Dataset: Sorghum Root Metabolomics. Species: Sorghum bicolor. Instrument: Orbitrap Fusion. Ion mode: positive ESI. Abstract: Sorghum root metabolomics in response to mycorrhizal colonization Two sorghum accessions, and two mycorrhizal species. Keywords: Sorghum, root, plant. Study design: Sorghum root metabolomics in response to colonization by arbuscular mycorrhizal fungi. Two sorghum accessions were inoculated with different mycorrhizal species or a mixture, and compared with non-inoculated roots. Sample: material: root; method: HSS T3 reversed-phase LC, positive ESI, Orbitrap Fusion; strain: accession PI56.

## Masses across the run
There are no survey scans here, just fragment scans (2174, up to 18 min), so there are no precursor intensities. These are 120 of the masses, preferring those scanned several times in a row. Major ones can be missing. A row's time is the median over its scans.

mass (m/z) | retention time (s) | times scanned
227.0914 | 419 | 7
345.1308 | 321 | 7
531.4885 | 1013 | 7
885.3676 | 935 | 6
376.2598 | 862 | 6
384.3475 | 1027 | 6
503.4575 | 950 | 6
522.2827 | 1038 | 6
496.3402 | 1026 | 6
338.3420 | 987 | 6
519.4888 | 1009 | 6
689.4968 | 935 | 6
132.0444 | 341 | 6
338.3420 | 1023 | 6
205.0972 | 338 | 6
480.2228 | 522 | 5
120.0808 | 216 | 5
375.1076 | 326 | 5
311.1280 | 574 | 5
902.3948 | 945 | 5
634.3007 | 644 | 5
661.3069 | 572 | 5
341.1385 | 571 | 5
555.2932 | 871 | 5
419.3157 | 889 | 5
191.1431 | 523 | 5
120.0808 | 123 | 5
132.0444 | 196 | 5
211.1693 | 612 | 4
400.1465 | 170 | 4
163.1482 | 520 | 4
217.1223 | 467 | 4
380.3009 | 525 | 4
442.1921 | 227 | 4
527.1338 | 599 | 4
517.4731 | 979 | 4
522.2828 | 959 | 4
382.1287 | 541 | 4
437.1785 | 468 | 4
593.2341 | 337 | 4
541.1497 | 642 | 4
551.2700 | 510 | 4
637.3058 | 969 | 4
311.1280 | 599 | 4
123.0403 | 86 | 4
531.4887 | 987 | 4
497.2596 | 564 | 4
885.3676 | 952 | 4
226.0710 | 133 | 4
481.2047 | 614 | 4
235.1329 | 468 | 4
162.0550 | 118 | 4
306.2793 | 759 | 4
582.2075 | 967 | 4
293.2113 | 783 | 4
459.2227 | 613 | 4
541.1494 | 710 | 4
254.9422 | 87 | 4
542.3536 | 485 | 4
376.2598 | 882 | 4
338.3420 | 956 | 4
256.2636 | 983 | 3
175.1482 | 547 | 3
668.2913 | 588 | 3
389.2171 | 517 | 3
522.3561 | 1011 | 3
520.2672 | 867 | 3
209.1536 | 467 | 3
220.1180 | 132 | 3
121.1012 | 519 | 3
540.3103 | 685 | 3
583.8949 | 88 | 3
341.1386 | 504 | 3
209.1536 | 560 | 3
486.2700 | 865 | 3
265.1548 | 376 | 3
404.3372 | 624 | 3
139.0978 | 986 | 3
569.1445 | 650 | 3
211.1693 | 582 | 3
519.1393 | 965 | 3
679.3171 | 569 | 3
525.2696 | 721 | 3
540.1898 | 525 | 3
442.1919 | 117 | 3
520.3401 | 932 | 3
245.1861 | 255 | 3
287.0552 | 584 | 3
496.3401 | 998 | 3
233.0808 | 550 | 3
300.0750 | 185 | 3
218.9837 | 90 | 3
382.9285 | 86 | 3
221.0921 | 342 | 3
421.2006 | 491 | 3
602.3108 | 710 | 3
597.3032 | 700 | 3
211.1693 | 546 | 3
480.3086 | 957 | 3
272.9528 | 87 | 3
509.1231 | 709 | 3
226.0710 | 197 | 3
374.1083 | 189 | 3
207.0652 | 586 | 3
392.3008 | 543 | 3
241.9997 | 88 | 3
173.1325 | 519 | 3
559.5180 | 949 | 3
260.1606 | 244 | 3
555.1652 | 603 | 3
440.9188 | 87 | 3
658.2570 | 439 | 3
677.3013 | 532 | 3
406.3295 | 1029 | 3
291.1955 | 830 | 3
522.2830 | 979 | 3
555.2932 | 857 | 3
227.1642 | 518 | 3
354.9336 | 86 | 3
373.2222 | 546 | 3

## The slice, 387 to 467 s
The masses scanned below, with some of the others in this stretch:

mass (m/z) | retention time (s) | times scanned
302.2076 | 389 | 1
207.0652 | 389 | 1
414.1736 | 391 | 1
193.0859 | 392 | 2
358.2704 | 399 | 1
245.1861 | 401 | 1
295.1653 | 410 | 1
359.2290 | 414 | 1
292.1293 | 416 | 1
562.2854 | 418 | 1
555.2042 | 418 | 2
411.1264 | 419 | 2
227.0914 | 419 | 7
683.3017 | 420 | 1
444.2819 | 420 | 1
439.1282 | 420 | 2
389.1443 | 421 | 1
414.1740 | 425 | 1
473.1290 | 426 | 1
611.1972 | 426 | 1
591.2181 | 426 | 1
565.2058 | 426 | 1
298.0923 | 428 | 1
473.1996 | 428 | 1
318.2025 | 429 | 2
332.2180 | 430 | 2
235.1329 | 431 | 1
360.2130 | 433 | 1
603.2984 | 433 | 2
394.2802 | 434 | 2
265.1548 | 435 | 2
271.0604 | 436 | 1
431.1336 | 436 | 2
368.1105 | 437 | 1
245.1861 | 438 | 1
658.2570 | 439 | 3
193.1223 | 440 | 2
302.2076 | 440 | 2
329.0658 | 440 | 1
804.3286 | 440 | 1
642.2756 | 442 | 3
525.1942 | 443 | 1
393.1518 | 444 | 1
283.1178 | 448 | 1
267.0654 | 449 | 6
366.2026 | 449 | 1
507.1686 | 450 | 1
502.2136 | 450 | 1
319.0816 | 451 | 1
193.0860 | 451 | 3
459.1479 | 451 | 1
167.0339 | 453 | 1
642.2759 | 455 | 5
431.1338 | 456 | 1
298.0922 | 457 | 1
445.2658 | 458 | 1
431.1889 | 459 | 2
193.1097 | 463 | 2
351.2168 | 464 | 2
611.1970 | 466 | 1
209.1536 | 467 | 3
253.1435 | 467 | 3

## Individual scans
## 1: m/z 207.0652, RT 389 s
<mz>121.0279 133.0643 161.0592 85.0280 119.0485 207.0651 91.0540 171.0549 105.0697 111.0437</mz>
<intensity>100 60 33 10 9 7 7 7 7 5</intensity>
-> Ion formula C11H11O4+; adduct and structure open. Estimated probability 1.00.
Peak assignments: 85.0280 C4H5O2+; 91.0540 C7H7+; 105.0697 C8H9+; 111.0437 C6H7O2+ loss of C5H4O2; 119.0485 C8H7O+ loss of C3H4O3; 121.0279 C7H5O2+ loss of C4H6O2; 133.0643 C9H9O+ loss of C2H2O3; 161.0592 C10H9O2+ loss of CH2O2; 207.0651 C11H11O4+ precursor

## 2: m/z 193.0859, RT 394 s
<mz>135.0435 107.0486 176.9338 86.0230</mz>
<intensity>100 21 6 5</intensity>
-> Likely formula C11H12O3 ([M+H]+, ion C11H13O3+). Estimated probability 0.92.
Chance of each structure for C11H12O3 [M+H]+: Piperonyl acetone, CC(=O)CCc1ccc2c(c1)OCO2: 26%; Helional, CC(C=O)Cc1ccc2c(c1)OCO2: 6%; other: 68%
Peak assignments: 107.0486 C7H7O+ loss of C4H6O2; 135.0435 C8H7O2+ loss of C3H6O

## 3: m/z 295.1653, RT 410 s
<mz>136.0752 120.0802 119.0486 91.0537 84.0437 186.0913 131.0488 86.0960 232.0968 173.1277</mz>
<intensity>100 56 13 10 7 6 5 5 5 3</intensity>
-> Formula C15H22N2O4, ion [M+H]+. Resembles H-Tyr-Leu-OH (CC(C)CC(NC(=O)C(N)Cc1ccc(O)cc1)C(=O)O) but not peak for peak; possibly an isomer. (Organic acids and derivatives > Carboxylic acids and derivatives).
Peak assignments: 84.0437 C4H6NO+; 86.0960 C5H12N+; 91.0537 C7H7+; 119.0486 C8H7O+; 120.0802 C8H10N+; 136.0752 C8H10NO+

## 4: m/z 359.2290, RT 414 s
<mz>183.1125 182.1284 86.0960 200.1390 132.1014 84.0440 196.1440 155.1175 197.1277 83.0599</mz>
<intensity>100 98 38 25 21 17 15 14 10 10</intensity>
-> [M+H]+ of C16H30N4O5; a weak lead is Gln-Val-Leu, CC(C)CC(NC(=O)C(NC(=O)C(N)CCC(N)=O)C(C)C)C(=O)O or something close to it. Estimated probability 0.52.
Chance of each structure for C16H30N4O5 [M+H]+: Gln-Val-Leu, CC(C)CC(NC(=O)C(NC(=O)C(N)CCC(N)=O)C(C)C)C(=O)O: 37%; Gln-Val-Ile, CCC(C)C(NC(=O)C(NC(=O)C(N)CCC(N)=O)C(C)C)C(=O)O: 11%; other: 52%
Peak assignments: 83.0599 C4H7N2+; 84.0440 C4H6NO+; 86.0960 C5H12N+; 132.1014 C6H14NO2+; 155.1175 C8H15N2O+; 182.1284 C9H16N3O+; 183.1125 C9H15N2O2+; 196.1440 C10H18N3O+; 197.1277 C10H17N2O2+; 200.1390 C9H18N3O2+

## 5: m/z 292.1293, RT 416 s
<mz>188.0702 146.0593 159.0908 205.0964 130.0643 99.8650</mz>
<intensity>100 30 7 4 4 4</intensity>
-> [M+H]+ of C14H17N3O4; a weak lead is NC(CO)C(=O)NC(Cc1c[nH]c2ccccc12)C(=O)O or something close to it. Estimated probability 0.65. Likely class: Carboxylic acids and derivatives.
Peak assignments: 130.0643 C9H8N+; 146.0593 C9H8NO+; 159.0908 C10H11N2+; 188.0702 C11H10NO2+; 205.0964 C11H13N2O2+ loss of C3H5NO2

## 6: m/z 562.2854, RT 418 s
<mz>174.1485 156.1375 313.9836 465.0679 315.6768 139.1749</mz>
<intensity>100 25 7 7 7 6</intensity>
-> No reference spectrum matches. Candidate ion formulas, none certain: C26H44NO12+ 0.34. Small ions: 174.1485 C9H20NO2+, 156.1375 C9H18NO+.

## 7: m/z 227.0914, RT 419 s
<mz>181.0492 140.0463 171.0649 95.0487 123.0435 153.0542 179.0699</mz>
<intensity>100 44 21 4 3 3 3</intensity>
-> Ion formula C11H15O5+; adduct and structure open. Estimated probability 1.00. Likely class: Organooxygen compounds.
Peak assignments: 95.0487 C6H7O+; 140.0463 C7H8O3+•; 171.0649 C8H11O4+ loss of C3H4O; 181.0492 C9H9O4+ loss of C2H6O

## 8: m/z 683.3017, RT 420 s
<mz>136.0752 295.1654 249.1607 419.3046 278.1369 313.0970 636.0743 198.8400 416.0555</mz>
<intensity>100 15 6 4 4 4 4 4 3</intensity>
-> Best ion formula, uncertain: C32H47N2O14+. Another ion of the same compound would help confirm this. Estimated probability 0.87.
Peak assignments: 136.0752 C8H10NO+; 278.1369 C15H20NO4+; 419.3046 C28H39N2O+

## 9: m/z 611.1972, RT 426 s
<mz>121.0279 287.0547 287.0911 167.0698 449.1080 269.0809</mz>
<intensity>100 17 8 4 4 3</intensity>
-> Ion formula C28H35O15+; adduct and structure open. Estimated probability 0.98.
Peak assignments: 121.0279 C7H5O2+; 167.0698 C9H11O3+; 287.0547 C15H11O6+; 287.0911 C16H15O5+

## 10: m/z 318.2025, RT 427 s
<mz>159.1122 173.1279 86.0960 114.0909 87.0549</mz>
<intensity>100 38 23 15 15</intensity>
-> Likely formula C14H27N3O5 ([M+H]+, ion C14H28N3O5+). Estimated probability 0.99.
Chance of each structure for C14H27N3O5 [M+H]+: Ser-Val-Leu, CC(C)CC(NC(=O)C(NC(=O)C(N)CO)C(C)C)C(=O)O: 9%; Leu-Ser-Val, CC(C)CC(N)C(=O)NC(CO)C(=O)NC(C(=O)O)C(C)C: 4%; other: 87%
Peak assignments: 86.0960 C5H12N+; 87.0549 C3H7N2O+; 114.0909 C6H12NO+; 159.1122 C7H15N2O2+; 173.1279 C8H17N2O2+

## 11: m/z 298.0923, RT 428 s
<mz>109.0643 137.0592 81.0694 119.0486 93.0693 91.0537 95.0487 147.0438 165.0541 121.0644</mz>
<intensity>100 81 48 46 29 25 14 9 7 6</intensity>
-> Ion formula C13H16NO7+; adduct and structure open. Estimated probability 0.99. Likely class: Carboxylic acids and derivatives.
Peak assignments: 81.0694 C6H9+; 91.0537 C7H7+; 93.0693 C7H9+; 95.0487 C6H7O+; 109.0643 C7H9O+; 119.0486 C8H7O+; 121.0644 C8H9O+; 137.0592 C8H9O2+; 147.0438 C9H7O2+; 165.0541 C9H9O3+

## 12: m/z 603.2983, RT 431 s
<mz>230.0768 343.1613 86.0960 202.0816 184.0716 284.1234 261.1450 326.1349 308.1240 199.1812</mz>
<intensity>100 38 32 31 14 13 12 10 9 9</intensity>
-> Likely formula C25H42N6O11 ([M+H]+, ion C25H43N6O11+). Estimated probability 0.99. Likely class: Carboxylic acids and derivatives.
Peak assignments: 86.0960 C5H12N+; 184.0716 C7H10N3O3+; 202.0816 C7H12N3O4+; 230.0768 C8H12N3O5+; 261.1450 C12H17N6O+; 284.1234 C12H18N3O5+; 326.1349 C16H22O7+•; 343.1613 C16H25NO7+•

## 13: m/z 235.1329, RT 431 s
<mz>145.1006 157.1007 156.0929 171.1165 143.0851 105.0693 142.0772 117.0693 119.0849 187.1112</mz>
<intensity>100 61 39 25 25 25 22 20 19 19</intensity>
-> Likely formula C14H18O3 ([M+H]+, ion C14H19O3+). Estimated probability 0.76.
Chance of each structure for C14H18O3 [M+H]+: Pterosin G, Cc1cc2c(c(C)c1CCO)C(=O)C(CO)C2: 7%; CC1=CC2CC(C)(C)C(O)C2C2=C1COC2=O: 4%; other: 89%
Peak assignments: 105.0693 C8H9+; 117.0693 C9H9+; 119.0849 C9H11+; 142.0772 C11H10+•; 143.0851 C11H11+ loss of C3H8O3; 145.1006 C11H13+ loss of C3H6O3; 156.0929 C12H12+•; 157.1007 C12H13+ loss of C2H6O3; 171.1165 C13H15+ loss of CH2O2 + H2O; 187.1112 C13H15O+ loss of CH4O2

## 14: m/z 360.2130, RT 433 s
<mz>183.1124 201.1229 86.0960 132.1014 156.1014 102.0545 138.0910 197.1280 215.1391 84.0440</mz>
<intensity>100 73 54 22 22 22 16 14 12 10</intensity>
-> [M+H]+ of C16H29N3O6; a weak lead is Glu-Val-Leu, CC(C)CC(NC(=O)C(NC(=O)C(N)CCC(=O)O)C(C)C)C(=O)O or something close to it. Estimated probability 0.51.
Chance of each structure for C16H29N3O6 [M+H]+: Glu-Val-Leu, CC(C)CC(NC(=O)C(NC(=O)C(N)CCC(=O)O)C(C)C)C(=O)O: 32%; Glu-Val-Ile, CCC(C)C(NC(=O)C(NC(=O)C(N)CCC(=O)O)C(C)C)C(=O)O: 11%; other: 57%
Peak assignments: 84.0440 C4H6NO+; 86.0960 C5H12N+; 102.0545 C4H8NO2+; 132.1014 C6H14NO2+; 138.0910 C8H12NO+; 156.1014 C8H14NO2+; 183.1124 C9H15N2O2+; 197.1280 C10H17N2O2+; 201.1229 C9H17N2O3+; 215.1391 C10H19N2O3+

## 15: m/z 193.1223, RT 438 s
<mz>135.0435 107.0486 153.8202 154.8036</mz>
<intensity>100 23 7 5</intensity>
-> Likely formula C12H16O2 ([M+H]+, ion C12H17O2+). Estimated probability 0.90.
Chance of each structure for C12H16O2 [M+H]+: Benzyl isovalerate, CC(C)CC(=O)OCc1ccccc1: 33%; other: 67%
Peak assignments: 107.0486 C7H7O+ loss of C5H10O; 135.0435 C8H7O2+ loss of C4H10

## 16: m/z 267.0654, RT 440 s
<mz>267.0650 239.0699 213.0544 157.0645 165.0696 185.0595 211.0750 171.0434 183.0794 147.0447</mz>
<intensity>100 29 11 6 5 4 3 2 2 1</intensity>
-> Ion formula C16H11O4+; adduct and structure open. Estimated probability 1.00.
Peak assignments: 165.0696 C13H9+; 171.0434 C11H7O2+ loss of C5H4O2; 183.0794 C13H11O+ loss of C3O3; 185.0595 C12H9O2+ loss of C4H2O2; 211.0750 C14H11O2+ loss of C2O2; 213.0544 C13H9O3+ loss of C3H2O; 239.0699 C15H11O3+ loss of CO; 267.0650 C16H11O4+ precursor

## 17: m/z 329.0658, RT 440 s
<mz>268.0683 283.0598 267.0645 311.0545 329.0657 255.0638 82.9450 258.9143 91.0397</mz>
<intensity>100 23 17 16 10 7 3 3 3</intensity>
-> Best ion formula, uncertain: C17H13O7+. Much of the strong signal is not assigned to this ion.

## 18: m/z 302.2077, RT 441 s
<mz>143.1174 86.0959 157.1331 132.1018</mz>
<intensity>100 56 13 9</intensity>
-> Likely formula C14H27N3O4 ([M+H]+, ion C14H28N3O4+). Estimated probability 0.96.
Chance of each structure for C14H27N3O4 [M+H]+: Ala-Val-Leu, CC(C)CC(NC(=O)C(NC(=O)C(C)N)C(C)C)C(=O)O: 9%; Ala-Val-Ile, CCC(C)C(NC(=O)C(NC(=O)C(C)N)C(C)C)C(=O)O: 6%; other: 85%
Peak assignments: 86.0959 C5H12N+; 132.1018 C6H14NO2+; 143.1174 C7H15N2O+; 157.1331 C8H17N2O+

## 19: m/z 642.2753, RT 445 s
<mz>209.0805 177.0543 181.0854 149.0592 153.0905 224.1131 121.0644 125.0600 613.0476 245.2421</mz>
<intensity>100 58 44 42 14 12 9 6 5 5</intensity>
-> Likely formula C30H40O14 ([M+NH4]+, ion C30H44NO14+). Estimated probability 0.90.
Peak assignments: 121.0644 C8H9O+; 125.0600 C7H9O2+; 149.0592 C9H9O2+; 153.0905 C9H13O2+; 177.0543 C10H9O3+; 181.0854 C10H13O3+; 209.0805 C11H13O4+

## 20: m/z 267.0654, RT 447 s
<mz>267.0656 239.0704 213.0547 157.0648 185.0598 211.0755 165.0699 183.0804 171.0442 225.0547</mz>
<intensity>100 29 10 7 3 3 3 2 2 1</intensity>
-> Likely formula C16H10O4 ([M+H]+, ion C16H11O4+).

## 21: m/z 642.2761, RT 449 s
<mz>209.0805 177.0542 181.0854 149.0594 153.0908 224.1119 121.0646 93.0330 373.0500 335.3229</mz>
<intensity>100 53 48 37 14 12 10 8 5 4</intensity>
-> Likely formula C30H40O14 ([M+NH4]+, ion C30H44NO14+). Estimated probability 0.90.
Peak assignments: 93.0330 C6H5O+; 121.0646 C8H9O+; 149.0594 C9H9O2+; 153.0908 C9H13O2+; 177.0542 C10H9O3+; 181.0854 C10H13O3+; 209.0805 C11H13O4+; 224.1119 C8H18NO6+

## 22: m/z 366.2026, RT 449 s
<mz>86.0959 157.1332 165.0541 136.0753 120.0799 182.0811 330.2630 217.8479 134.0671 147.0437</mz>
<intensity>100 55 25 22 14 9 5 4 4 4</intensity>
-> Likely formula C18H27N3O5 ([M+H]+, ion C18H28N3O5+). Estimated probability 0.96. Likely class: Polypeptides.
Chance of each structure for C18H27N3O5 [M+H]+: Ile-Ala-Tyr, CCC(C)C(N)C(=O)NC(C)C(=O)NC(Cc1ccc(O)cc1)C(=O)O: 17%; Ala-Ile-Tyr, CCC(C)C(NC(=O)C(C)N)C(=O)NC(Cc1ccc(O)cc1)C(=O)O: 10%; Leu-Ala-Tyr, CC(C)CC(N)C(=O)NC(C)C(=O)NC(Cc1ccc(O)cc1)C(=O)O: 6%; other: 67%
Peak assignments: 86.0959 C5H12N+; 120.0799 C8H10N+; 136.0753 C8H10NO+; 147.0437 C9H7O2+; 157.1332 C8H17N2O+; 165.0541 C9H9O3+; 182.0811 C9H12NO3+

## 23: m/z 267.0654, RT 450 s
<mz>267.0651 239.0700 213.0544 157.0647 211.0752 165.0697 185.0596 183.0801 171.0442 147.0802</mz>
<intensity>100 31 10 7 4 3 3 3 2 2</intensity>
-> Ion formula C16H11O4+; adduct and structure open. Estimated probability 1.00.
Peak assignments: 165.0697 C13H9+; 171.0442 C11H7O2+ loss of C5H4O2; 183.0801 C13H11O+ loss of C3O3; 185.0596 C12H9O2+ loss of C4H2O2; 211.0752 C14H11O2+ loss of C2O2; 213.0544 C13H9O3+ loss of C3H2O; 239.0700 C15H11O3+ loss of CO; 267.0651 C16H11O4+ precursor

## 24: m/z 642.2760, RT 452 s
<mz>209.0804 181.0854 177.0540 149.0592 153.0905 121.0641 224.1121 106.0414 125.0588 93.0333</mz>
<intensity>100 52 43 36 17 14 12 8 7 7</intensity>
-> Likely formula C30H40O14 ([M+NH4]+, ion C30H44NO14+). Estimated probability 0.90.
Peak assignments: 93.0333 C6H5O+; 121.0641 C8H9O+; 125.0588 C7H9O2+; 149.0592 C9H9O2+; 153.0905 C9H13O2+; 177.0540 C10H9O3+; 181.0854 C10H13O3+; 209.0804 C11H13O4+; 224.1121 C8H18NO6+

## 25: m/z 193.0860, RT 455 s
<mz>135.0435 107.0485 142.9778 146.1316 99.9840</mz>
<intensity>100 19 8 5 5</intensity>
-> Likely formula C11H12O3 ([M+H]+, ion C11H13O3+). Estimated probability 0.90.
Chance of each structure for C11H12O3 [M+H]+: Piperonyl acetone, CC(=O)CCc1ccc2c(c1)OCO2: 26%; Helional, CC(C=O)Cc1ccc2c(c1)OCO2: 7%; other: 67%
Peak assignments: 107.0485 C7H7O+ loss of C4H6O2; 135.0435 C8H7O2+ loss of C3H6O

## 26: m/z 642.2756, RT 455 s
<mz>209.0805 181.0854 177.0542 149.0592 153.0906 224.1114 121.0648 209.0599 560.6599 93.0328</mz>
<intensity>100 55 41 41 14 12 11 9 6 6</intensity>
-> Likely formula C30H40O14 ([M+NH4]+, ion C30H44NO14+). Estimated probability 0.89.
Peak assignments: 93.0328 C6H5O+; 121.0648 C8H9O+; 149.0592 C9H9O2+; 153.0906 C9H13O2+; 177.0542 C10H9O3+; 181.0854 C10H13O3+; 209.0805 C11H13O4+; 224.1114 C8H18NO6+

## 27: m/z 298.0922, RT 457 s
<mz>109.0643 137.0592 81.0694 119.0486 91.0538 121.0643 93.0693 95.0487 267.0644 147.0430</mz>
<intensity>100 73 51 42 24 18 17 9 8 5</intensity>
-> Ion formula C13H16NO7+; adduct and structure open. Estimated probability 0.99. Likely class: Carboxylic acids and derivatives.
Peak assignments: 81.0694 C6H9+; 91.0538 C7H7+; 93.0693 C7H9+; 95.0487 C6H7O+; 109.0643 C7H9O+; 119.0486 C8H7O+; 121.0643 C8H9O+; 137.0592 C8H9O2+; 147.0430 C9H7O2+

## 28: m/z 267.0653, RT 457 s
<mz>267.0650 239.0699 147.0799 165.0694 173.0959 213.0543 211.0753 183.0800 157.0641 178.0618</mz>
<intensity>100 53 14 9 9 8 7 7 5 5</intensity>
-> Best ion formula, uncertain: C16H11O4+. Estimated probability 0.83.
Peak assignments: 165.0694 C13H9+; 183.0800 C13H11O+ loss of C3O3; 211.0753 C14H11O2+ loss of C2O2; 213.0543 C13H9O3+ loss of C3H2O; 239.0699 C15H11O3+ loss of CO; 267.0650 C16H11O4+ precursor

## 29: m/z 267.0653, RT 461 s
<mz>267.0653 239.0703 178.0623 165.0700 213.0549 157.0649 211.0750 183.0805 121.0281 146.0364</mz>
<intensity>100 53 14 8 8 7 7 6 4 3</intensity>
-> Likely formula C16H10O4 ([M+H]+, ion C16H11O4+). Estimated probability 0.77.
Peak assignments: 121.0281 C7H5O2+; 165.0700 C13H9+; 183.0805 C13H11O+ loss of C3O3; 211.0750 C14H11O2+ loss of C2O2; 239.0703 C15H11O3+ loss of CO; 267.0653 C16H11O4+ precursor

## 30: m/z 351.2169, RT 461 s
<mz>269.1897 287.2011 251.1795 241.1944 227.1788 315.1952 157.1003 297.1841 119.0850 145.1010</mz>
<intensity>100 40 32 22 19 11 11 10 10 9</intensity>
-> Likely formula C20H30O5 ([M+H]+, ion C20H31O5+). Estimated probability 0.95.
Peak assignments: 119.0850 C9H11+; 145.1010 C11H13+; 157.1003 C12H13+; 227.1788 C17H23+; 241.1944 C18H25+; 251.1795 C19H23+; 269.1897 C19H25O+; 297.1841 C20H25O2+ loss of 3 H2O; 315.1952 C20H27O3+ loss of 2 H2O

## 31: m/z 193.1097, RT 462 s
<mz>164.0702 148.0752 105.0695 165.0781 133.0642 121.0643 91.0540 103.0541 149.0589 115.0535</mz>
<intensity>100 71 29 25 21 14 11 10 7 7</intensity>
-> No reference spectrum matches. No formula scored well. Precursor loses C2H4 to 165.0781. Small ions: 121.0643 C8H9O+.

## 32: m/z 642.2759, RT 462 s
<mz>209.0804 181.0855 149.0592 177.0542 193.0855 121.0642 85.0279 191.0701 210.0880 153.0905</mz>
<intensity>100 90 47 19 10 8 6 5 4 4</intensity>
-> Likely formula C30H40O14 ([M+NH4]+, ion C30H44NO14+). Estimated probability 0.98.
Peak assignments: 85.0279 C4H5O2+; 121.0642 C8H9O+; 149.0592 C9H9O2+; 177.0542 C10H9O3+; 181.0855 C10H13O3+; 191.0701 C11H11O3+; 193.0855 C11H13O3+; 209.0804 C11H13O4+

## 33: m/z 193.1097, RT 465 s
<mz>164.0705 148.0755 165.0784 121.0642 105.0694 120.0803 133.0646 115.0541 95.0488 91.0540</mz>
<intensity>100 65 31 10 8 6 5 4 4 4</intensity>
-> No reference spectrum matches. No formula scored well. Precursor loses C2H4 to 165.0784. Small ions: 121.0642 C8H9O+, 120.0803 C8H10N+.

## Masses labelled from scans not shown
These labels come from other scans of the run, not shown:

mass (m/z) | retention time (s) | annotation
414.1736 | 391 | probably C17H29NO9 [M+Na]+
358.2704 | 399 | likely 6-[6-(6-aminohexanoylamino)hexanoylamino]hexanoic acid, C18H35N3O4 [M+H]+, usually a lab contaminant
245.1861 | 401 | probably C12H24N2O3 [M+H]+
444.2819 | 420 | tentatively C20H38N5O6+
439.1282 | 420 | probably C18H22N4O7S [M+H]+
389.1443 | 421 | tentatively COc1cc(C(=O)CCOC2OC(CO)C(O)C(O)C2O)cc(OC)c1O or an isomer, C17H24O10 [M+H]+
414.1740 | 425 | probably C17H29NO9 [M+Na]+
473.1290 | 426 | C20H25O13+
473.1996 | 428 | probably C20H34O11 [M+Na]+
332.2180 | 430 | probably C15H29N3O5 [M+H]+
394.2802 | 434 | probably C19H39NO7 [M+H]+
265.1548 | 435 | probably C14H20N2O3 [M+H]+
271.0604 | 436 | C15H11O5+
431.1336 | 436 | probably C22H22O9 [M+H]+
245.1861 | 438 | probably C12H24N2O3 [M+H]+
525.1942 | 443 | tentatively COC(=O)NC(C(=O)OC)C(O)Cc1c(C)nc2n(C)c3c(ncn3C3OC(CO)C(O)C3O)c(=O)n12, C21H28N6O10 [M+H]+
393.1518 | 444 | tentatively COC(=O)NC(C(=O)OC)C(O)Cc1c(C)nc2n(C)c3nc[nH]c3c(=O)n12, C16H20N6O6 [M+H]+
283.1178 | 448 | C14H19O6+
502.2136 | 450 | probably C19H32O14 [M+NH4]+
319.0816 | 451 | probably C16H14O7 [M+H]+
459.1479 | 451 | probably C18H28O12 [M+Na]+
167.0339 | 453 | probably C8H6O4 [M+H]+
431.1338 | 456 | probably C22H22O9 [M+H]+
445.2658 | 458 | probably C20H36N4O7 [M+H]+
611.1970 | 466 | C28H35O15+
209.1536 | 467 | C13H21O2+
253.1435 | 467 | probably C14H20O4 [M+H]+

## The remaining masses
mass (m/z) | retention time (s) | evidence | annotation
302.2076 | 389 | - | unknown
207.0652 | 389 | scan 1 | C11H11O4+
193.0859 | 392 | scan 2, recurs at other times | probably C11H12O3 [M+H]+ (perhaps background, or a peak's tail)
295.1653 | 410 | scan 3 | tentatively H-Tyr-Leu-OH or an isomer, C15H22N2O4 [M+H]+
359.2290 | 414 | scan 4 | tentatively Gln-Val-Leu or an isomer, C16H30N4O5 [M+H]+
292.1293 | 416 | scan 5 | tentatively NC(CO)C(=O)NC(Cc1c[nH]c2ccccc12)C(=O)O or an isomer, C14H17N3O4 [M+H]+
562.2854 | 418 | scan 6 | unknown
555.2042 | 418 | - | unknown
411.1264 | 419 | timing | probably [M+Na]+ of the molecule that gives 389.1443 (tentatively COc1cc(C(=O)CCOC2OC(CO)C(O)C(O)C2O)cc(OC)c1O or an isomer)
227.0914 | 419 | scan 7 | C11H15O5+
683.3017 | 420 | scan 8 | tentatively C32H47N2O14+
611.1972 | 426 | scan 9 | C28H35O15+
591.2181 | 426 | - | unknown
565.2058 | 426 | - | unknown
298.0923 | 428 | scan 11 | C13H16NO7+
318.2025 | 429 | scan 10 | probably C14H27N3O5 [M+H]+
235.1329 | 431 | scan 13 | probably C14H18O3 [M+H]+
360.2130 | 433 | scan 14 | tentatively Glu-Val-Leu or an isomer, C16H29N3O6 [M+H]+
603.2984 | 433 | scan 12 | probably C25H42N6O11 [M+H]+
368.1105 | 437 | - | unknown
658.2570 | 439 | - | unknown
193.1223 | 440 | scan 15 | probably C12H16O2 [M+H]+
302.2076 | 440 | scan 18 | probably C14H27N3O4 [M+H]+
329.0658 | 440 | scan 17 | tentatively C17H13O7+ (the spectrum may be mixed)
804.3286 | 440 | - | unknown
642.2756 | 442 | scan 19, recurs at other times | probably C30H40O14 [M+NH4]+ (perhaps background, or a peak's tail)
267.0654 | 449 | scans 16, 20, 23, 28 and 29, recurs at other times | probably C16H10O4 [M+H]+ (perhaps background, or a peak's tail)
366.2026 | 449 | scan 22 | probably C18H27N3O5 [M+H]+
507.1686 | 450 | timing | probably [M+Na]+ of the molecule that gives 502.2136 (C19H32O14)
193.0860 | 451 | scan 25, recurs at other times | probably C11H12O3 [M+H]+ (perhaps background, or a peak's tail)
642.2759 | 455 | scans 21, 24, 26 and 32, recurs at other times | probably C30H40O14 [M+NH4]+ (perhaps background, or a peak's tail)
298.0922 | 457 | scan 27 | C13H16NO7+
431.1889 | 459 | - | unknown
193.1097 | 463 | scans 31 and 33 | unknown
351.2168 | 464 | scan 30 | probably C20H30O5 [M+H]+

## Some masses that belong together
- At 421 s, 2 masses probably come from one molecule, tentatively COc1cc(C(=O)CCOC2OC(CO)C(O)C(O)C2O)cc(OC)c1O or an isomer (C17H24O10): 389.1443 [M+H]+ and 411.1264 [M+Na]+.
- At 450 s, 2 masses probably come from one molecule, C19H32O14: 502.2136 [M+NH4]+ and 507.1686 [M+Na]+.